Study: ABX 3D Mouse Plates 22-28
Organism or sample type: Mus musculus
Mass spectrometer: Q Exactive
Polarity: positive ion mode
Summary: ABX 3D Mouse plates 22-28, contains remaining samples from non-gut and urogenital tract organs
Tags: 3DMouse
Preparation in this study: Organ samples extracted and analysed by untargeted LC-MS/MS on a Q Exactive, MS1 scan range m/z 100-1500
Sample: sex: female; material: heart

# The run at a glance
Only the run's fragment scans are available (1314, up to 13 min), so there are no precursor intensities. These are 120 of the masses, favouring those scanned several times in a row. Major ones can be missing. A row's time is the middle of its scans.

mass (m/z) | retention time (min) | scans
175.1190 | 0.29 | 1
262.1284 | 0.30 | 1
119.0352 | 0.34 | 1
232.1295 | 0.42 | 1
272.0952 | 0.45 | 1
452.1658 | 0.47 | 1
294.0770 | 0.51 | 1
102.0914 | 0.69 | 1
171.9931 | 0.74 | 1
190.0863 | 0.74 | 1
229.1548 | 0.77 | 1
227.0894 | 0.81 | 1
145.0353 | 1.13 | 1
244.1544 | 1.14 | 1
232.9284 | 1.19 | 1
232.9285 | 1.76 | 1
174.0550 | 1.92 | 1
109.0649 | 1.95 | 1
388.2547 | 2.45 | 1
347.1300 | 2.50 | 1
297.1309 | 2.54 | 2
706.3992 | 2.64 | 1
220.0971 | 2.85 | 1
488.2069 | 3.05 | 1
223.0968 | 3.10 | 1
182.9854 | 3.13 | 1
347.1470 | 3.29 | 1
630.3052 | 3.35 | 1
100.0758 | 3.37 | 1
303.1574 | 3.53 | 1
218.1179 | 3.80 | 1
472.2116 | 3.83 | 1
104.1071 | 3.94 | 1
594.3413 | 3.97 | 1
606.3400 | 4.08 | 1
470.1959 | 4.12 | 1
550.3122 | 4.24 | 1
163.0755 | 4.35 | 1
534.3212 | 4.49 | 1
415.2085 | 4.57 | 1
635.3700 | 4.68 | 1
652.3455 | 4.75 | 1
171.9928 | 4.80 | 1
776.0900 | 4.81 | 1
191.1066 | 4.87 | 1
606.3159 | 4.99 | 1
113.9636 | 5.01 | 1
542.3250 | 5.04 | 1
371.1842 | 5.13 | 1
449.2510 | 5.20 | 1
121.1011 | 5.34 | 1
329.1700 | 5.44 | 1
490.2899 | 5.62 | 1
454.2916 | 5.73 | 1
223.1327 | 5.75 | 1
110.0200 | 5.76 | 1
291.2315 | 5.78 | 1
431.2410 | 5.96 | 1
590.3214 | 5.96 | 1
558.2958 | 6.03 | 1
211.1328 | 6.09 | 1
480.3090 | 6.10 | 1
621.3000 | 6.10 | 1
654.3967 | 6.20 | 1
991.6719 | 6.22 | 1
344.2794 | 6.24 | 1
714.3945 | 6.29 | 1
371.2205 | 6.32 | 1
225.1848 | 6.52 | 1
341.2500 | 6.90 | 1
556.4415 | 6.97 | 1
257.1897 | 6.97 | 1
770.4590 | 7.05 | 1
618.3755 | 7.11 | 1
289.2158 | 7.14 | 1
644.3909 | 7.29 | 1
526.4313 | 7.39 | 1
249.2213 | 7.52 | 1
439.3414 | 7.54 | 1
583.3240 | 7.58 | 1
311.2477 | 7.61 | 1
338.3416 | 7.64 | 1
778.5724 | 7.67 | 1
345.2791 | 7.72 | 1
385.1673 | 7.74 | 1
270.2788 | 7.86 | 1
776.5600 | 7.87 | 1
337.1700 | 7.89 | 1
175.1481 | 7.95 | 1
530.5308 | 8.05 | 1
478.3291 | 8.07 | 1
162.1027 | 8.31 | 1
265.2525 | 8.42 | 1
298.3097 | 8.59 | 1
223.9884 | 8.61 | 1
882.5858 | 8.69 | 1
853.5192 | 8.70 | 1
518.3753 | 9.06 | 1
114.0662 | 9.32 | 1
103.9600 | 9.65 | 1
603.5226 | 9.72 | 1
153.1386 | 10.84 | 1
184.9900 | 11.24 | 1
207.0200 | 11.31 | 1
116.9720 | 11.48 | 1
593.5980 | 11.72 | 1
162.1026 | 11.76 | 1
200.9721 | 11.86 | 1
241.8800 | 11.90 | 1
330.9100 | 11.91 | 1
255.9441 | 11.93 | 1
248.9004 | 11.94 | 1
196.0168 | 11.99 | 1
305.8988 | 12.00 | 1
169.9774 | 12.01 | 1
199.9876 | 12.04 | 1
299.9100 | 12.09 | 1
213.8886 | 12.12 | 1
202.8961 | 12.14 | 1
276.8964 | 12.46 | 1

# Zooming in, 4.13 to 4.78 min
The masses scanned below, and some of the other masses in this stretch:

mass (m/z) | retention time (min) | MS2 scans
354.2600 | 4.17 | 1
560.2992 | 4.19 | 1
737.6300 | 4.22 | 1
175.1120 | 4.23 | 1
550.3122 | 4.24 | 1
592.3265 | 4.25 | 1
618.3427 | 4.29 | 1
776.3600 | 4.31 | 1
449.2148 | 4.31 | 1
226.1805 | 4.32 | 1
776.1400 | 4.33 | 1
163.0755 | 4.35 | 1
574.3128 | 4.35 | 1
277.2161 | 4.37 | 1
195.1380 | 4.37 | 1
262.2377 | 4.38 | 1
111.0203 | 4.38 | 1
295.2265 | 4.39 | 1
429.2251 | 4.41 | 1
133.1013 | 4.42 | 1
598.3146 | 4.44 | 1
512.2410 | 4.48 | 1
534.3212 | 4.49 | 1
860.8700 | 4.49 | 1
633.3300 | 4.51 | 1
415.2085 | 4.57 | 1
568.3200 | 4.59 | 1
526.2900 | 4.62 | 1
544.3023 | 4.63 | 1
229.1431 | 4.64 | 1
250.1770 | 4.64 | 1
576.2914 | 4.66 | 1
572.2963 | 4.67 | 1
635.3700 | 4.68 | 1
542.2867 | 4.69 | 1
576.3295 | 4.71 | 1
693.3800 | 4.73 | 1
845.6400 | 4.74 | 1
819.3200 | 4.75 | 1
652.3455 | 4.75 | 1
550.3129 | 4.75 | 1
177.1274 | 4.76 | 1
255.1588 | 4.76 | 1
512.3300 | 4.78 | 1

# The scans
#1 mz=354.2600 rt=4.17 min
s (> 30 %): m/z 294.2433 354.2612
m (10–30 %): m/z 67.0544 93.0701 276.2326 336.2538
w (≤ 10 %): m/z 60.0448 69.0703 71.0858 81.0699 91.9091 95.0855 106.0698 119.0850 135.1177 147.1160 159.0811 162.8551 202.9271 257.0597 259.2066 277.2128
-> Fragments with one fitting formula: 119.0850 C9H11+, 95.0855 C7H11+, 93.0701 C7H9+, 81.0699 C6H9+, 71.0858 C5H11+, 69.0703 C5H9+, 67.0544 C5H7+, 60.0448 C2H6NO+. Formula: undetermined. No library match.

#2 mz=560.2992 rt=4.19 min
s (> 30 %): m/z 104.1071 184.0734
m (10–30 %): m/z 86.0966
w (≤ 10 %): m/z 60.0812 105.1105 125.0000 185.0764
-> Ranked ion formulas (unconfirmed): C27H47NO9P+ 0.81. If right, neutral C27H46NO9P, [M+H]+. Under C27H47NO9P+: assigned product ions: 184.0734 C5H15NO4P+, 125.0000 C2H6O4P+, 104.1071 C5H14NO+, 86.0966 C5H12N+, 60.0812 C3H10N+. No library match.

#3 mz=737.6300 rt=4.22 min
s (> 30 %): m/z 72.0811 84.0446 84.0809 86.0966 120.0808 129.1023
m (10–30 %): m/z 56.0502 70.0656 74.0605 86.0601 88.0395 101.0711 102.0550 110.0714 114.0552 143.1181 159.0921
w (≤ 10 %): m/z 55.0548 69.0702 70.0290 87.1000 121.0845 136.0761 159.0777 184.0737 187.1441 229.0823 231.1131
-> Fragments with one fitting formula: 159.0921 C10H11N2+, 143.1181 C7H15N2O+, 129.1023 C6H13N2O+, 120.0808 C8H10N+, 114.0552 C5H8NO2+, 110.0714 C5H8N3+, 102.0550 C4H8NO2+, 101.0711 C4H9N2O+, 88.0395 C3H6NO2+, 86.0966 C5H12N+, 86.0601 C4H8NO+, 84.0809 C5H10N+, 84.0446 C4H6NO+, 74.0605 C3H8NO+, 72.0811 C4H10N+, 70.0656 C4H8N+, 69.0702 C5H9+, 56.0502 C3H6N+. Formula: undetermined. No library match.

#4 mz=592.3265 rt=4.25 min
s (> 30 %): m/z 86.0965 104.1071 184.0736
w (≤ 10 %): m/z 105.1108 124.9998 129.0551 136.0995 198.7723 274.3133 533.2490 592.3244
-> C28H51NO10P+; most likely C28H50NO10P as [M+H]+. No structure assigned. A better scan would help confirm this.
Fragment ions:
  86.0965 C5H12N+
  104.1071 C5H14NO+
  124.9998 C2H6O4P+
  184.0736 C5H15NO4P+
  592.3244 C28H51NO10P+ precursor
Chance of each structure for C28H50NO10P [M+H]+:
  2-(prostaglandin H2)-glycero-3-phosphocholine, CCCCCC(O)C=CC1C2CC(OO2)C1CC=CCCCC(=O)OC(CO)COP(=O)([O-])OCC[N+](C)(C)C, p=12%
  2-(prostaglandin E2)-glycero-3-phosphocholine, CCCCCC(O)C=CC1C(O)CC(=O)C1CC=CCCCC(=O)OC(CO)COP(=O)([O-])OCC[N+](C)(C)C, p=8%
  something else, p=80%

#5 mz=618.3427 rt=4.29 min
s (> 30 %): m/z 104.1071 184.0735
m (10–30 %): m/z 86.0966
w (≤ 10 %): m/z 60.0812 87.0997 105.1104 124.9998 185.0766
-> C30H53NO10P+; most likely C30H52NO10P as [M+H]+. No structure assigned.
Fragment ions:
  86.0966 C5H12N+
  104.1071 C5H14NO+
  124.9998 C2H6O4P+
  184.0735 C5H15NO4P+

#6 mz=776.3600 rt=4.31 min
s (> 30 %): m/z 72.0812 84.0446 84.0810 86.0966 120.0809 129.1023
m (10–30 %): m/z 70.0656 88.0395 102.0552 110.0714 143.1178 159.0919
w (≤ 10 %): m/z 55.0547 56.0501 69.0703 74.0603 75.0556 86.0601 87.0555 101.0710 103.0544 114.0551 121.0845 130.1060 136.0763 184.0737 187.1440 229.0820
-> Fragments with one fitting formula: 159.0919 C10H11N2+, 143.1178 C7H15N2O+, 136.0763 C8H10NO+, 129.1023 C6H13N2O+, 120.0809 C8H10N+, 114.0551 C5H8NO2+, 110.0714 C5H8N3+, 102.0552 C4H8NO2+, 101.0710 C4H9N2O+, 88.0395 C3H6NO2+, 86.0966 C5H12N+, 86.0601 C4H8NO+, 84.0810 C5H10N+, 84.0446 C4H6NO+, 75.0556 C2H7N2O+, 74.0603 C3H8NO+, 72.0812 C4H10N+, 70.0656 C4H8N+, 69.0703 C5H9+, 56.0501 C3H6N+. Formula: undetermined. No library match.

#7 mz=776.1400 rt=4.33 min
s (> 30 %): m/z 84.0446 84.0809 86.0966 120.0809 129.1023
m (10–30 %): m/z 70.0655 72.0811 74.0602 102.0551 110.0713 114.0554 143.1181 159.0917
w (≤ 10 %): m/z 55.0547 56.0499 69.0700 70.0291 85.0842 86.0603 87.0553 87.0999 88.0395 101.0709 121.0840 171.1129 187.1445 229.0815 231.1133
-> Fragments with one fitting formula: 159.0917 C10H11N2+, 143.1181 C7H15N2O+, 129.1023 C6H13N2O+, 120.0809 C8H10N+, 114.0554 C5H8NO2+, 110.0713 C5H8N3+, 102.0551 C4H8NO2+, 101.0709 C4H9N2O+, 88.0395 C3H6NO2+, 87.0553 C3H7N2O+, 86.0966 C5H12N+, 84.0809 C5H10N+, 84.0446 C4H6NO+, 74.0602 C3H8NO+, 72.0811 C4H10N+, 70.0655 C4H8N+, 70.0291 C3H4NO+, 69.0700 C5H9+, 56.0499 C3H6N+. Formula: undetermined. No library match.

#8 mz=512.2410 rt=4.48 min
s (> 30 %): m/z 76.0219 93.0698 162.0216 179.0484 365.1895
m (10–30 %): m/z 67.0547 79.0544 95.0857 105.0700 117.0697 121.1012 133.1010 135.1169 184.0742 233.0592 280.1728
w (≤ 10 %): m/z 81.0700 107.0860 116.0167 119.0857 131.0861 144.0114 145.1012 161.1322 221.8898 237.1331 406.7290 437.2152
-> Fragments with one fitting formula: 161.1322 C12H17+, 145.1012 C11H13+, 135.1169 C10H15+, 133.1010 C10H13+, 131.0861 C10H11+, 121.1012 C9H13+, 119.0857 C9H11+, 117.0697 C9H9+, 107.0860 C8H11+, 105.0700 C8H9+, 95.0857 C7H11+, 93.0698 C7H9+, 81.0700 C6H9+, 79.0544 C6H7+, 67.0547 C5H7+. Formula: undetermined. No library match.

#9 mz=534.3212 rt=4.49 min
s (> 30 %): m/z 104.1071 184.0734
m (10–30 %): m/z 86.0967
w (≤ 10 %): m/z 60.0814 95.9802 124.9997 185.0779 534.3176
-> Likely the lipid PC 18:2 (C26H48NO8P, [M+H]+).
Fragment ions:
  86.0967 C5H12N+
  104.1071 C5H14NO+
  184.0734 C5H15NO4P+
  534.3176 C26H49NO8P+ precursor

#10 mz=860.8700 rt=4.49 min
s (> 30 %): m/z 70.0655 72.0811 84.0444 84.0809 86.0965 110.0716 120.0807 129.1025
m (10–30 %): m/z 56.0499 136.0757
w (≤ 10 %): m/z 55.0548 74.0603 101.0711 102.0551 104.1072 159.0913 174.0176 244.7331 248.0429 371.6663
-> Fragments with one fitting formula: 159.0913 C10H11N2+, 136.0757 C8H10NO+, 129.1025 C6H13N2O+, 120.0807 C8H10N+, 110.0716 C5H8N3+, 104.1072 C5H14NO+, 102.0551 C4H8NO2+, 101.0711 C4H9N2O+, 86.0965 C5H12N+, 84.0809 C5H10N+, 84.0444 C4H6NO+, 74.0603 C3H8NO+, 72.0811 C4H10N+, 70.0655 C4H8N+, 56.0499 C3H6N+, 55.0548 C4H7+. Formula: undetermined. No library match.

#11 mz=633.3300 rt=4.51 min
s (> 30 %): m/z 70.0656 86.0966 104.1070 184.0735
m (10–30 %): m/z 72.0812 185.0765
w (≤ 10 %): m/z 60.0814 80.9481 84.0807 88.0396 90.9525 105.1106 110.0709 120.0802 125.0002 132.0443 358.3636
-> Fragments with one fitting formula: 120.0802 C8H10N+, 110.0709 C5H8N3+, 104.1070 C5H14NO+, 88.0396 C3H6NO2+, 86.0966 C5H12N+, 84.0807 C5H10N+, 72.0812 C4H10N+, 70.0656 C4H8N+, 60.0814 C3H10N+. Formula: undetermined. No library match.

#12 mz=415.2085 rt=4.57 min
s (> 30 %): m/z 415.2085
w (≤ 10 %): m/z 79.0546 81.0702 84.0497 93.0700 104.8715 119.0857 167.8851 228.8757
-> Ion formula probably C22H32NaO6+.
Fragment ions:
  79.0546 C6H7+
  81.0702 C6H9+
  93.0700 C7H9+
  119.0857 C9H11+
  415.2085 C22H32NaO6+ precursor
Chance of each structure for C22H32O6 [M+Na]+:
  Blinin, CC(=O)OCC12CCC(C)C(C)(CCC3=CC(=O)OC3)C1CC(O)C=C2CO, p=11%
  CC(=O)OCC(=CC(=O)O)CCC1C(C(=O)O)C=CC2C(C)(C)CCCC12C, p=3%
  something else, p=86%

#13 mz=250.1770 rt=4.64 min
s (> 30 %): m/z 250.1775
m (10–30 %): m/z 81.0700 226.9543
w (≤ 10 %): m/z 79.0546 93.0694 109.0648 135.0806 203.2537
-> C13H25NNaO2+; most likely C13H25NO2 as [M+Na]+. No structure assigned. Another ion of the same compound would help confirm this.
Fragment ions:
  79.0546 C6H7+
  81.0700 C6H9+
  93.0694 C7H9+
  109.0648 C7H9O+
  135.0806 C9H11O+
  250.1775 C13H25NNaO2+ precursor

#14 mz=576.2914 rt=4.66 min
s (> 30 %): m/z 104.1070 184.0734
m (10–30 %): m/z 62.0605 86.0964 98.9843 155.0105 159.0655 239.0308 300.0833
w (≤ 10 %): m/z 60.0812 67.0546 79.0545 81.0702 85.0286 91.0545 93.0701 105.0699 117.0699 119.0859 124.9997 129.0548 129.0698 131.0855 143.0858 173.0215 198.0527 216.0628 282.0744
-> Fragments with one fitting formula: 159.0655 C7H11O4+, 105.0699 C8H9+, 104.1070 C5H14NO+, 86.0964 C5H12N+, 85.0286 C4H5O2+, 62.0605 C2H8NO+. Ranked ion formulas (unconfirmed): C27H47NO10P+ 0.21. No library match.

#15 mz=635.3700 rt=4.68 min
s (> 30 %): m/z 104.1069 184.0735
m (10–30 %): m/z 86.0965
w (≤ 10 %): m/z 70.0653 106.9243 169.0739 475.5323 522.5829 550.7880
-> Fragments with one fitting formula: 104.1069 C5H14NO+, 86.0965 C5H12N+, 70.0653 C4H8N+. Formula: undetermined. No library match.

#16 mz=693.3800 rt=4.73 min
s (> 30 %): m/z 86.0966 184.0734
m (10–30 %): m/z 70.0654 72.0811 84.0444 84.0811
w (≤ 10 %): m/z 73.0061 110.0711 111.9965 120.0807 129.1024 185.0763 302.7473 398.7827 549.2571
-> Fragments with one fitting formula: 86.0966 C5H12N+, 84.0811 C5H10N+, 84.0444 C4H6NO+, 72.0811 C4H10N+, 70.0654 C4H8N+. Formula: undetermined. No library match.

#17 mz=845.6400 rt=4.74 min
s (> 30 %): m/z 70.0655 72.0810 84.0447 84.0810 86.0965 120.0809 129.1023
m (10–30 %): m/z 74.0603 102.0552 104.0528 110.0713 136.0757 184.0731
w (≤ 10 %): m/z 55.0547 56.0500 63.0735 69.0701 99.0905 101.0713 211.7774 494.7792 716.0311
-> Fragments with one fitting formula: 136.0757 C8H10NO+, 129.1023 C6H13N2O+, 120.0809 C8H10N+, 110.0713 C5H8N3+, 102.0552 C4H8NO2+, 101.0713 C4H9N2O+, 86.0965 C5H12N+, 84.0810 C5H10N+, 84.0447 C4H6NO+, 74.0603 C3H8NO+, 72.0810 C4H10N+, 70.0655 C4H8N+, 69.0701 C5H9+, 56.0500 C3H6N+, 55.0547 C4H7+. Formula: undetermined. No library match.

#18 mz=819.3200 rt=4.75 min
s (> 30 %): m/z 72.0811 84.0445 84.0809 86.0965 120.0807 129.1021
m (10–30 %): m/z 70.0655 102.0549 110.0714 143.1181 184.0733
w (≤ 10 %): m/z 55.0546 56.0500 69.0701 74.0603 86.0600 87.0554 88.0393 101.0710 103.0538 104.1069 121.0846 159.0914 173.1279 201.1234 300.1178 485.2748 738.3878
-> Fragments with one fitting formula: 159.0914 C10H11N2+, 143.1181 C7H15N2O+, 129.1021 C6H13N2O+, 120.0807 C8H10N+, 110.0714 C5H8N3+, 102.0549 C4H8NO2+, 101.0710 C4H9N2O+, 86.0965 C5H12N+, 86.0600 C4H8NO+, 84.0809 C5H10N+, 84.0445 C4H6NO+, 74.0603 C3H8NO+, 72.0811 C4H10N+, 70.0655 C4H8N+, 69.0701 C5H9+, 56.0500 C3H6N+. Formula: undetermined. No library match.

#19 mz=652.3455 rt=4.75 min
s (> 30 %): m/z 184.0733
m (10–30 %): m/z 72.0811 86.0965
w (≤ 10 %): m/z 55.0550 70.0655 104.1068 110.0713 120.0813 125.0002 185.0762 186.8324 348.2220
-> Fragments with one fitting formula: 120.0813 C8H10N+, 86.0965 C5H12N+, 72.0811 C4H10N+, 70.0655 C4H8N+. Formula: undetermined. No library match.

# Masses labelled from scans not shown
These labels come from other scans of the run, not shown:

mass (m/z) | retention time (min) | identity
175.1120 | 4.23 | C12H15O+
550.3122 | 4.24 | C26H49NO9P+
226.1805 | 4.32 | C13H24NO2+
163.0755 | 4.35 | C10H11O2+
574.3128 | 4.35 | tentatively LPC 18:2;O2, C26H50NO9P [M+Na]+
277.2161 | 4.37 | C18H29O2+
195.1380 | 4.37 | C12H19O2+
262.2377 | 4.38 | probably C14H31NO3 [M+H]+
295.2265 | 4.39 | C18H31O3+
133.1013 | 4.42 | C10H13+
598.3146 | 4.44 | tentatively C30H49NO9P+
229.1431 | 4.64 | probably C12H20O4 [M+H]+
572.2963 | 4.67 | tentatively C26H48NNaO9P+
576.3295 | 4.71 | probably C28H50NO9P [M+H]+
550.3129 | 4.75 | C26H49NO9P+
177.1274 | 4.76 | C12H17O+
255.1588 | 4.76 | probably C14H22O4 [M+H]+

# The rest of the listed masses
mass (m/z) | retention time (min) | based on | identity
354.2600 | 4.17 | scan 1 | unlabelled
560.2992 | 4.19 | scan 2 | unlabelled
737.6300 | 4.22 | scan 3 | unlabelled
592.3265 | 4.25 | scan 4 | probably C28H50NO10P [M+H]+
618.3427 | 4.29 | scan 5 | probably C30H52NO10P [M+H]+
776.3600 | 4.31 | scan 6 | unlabelled
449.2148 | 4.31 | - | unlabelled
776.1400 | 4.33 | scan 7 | unlabelled
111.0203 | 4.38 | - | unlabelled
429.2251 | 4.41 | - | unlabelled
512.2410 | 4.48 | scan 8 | unlabelled
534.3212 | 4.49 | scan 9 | likely PC 18:2, C26H48NO8P [M+H]+
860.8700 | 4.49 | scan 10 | unlabelled
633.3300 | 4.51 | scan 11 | unlabelled
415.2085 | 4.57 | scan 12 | tentatively C22H32NaO6+
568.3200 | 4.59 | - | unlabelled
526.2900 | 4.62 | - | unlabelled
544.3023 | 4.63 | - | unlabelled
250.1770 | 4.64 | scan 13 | probably C13H25NO2 [M+Na]+
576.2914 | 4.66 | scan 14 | unlabelled
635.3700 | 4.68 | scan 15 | unlabelled
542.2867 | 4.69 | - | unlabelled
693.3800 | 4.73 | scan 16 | unlabelled
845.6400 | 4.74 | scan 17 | unlabelled
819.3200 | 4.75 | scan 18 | unlabelled
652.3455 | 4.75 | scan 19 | unlabelled
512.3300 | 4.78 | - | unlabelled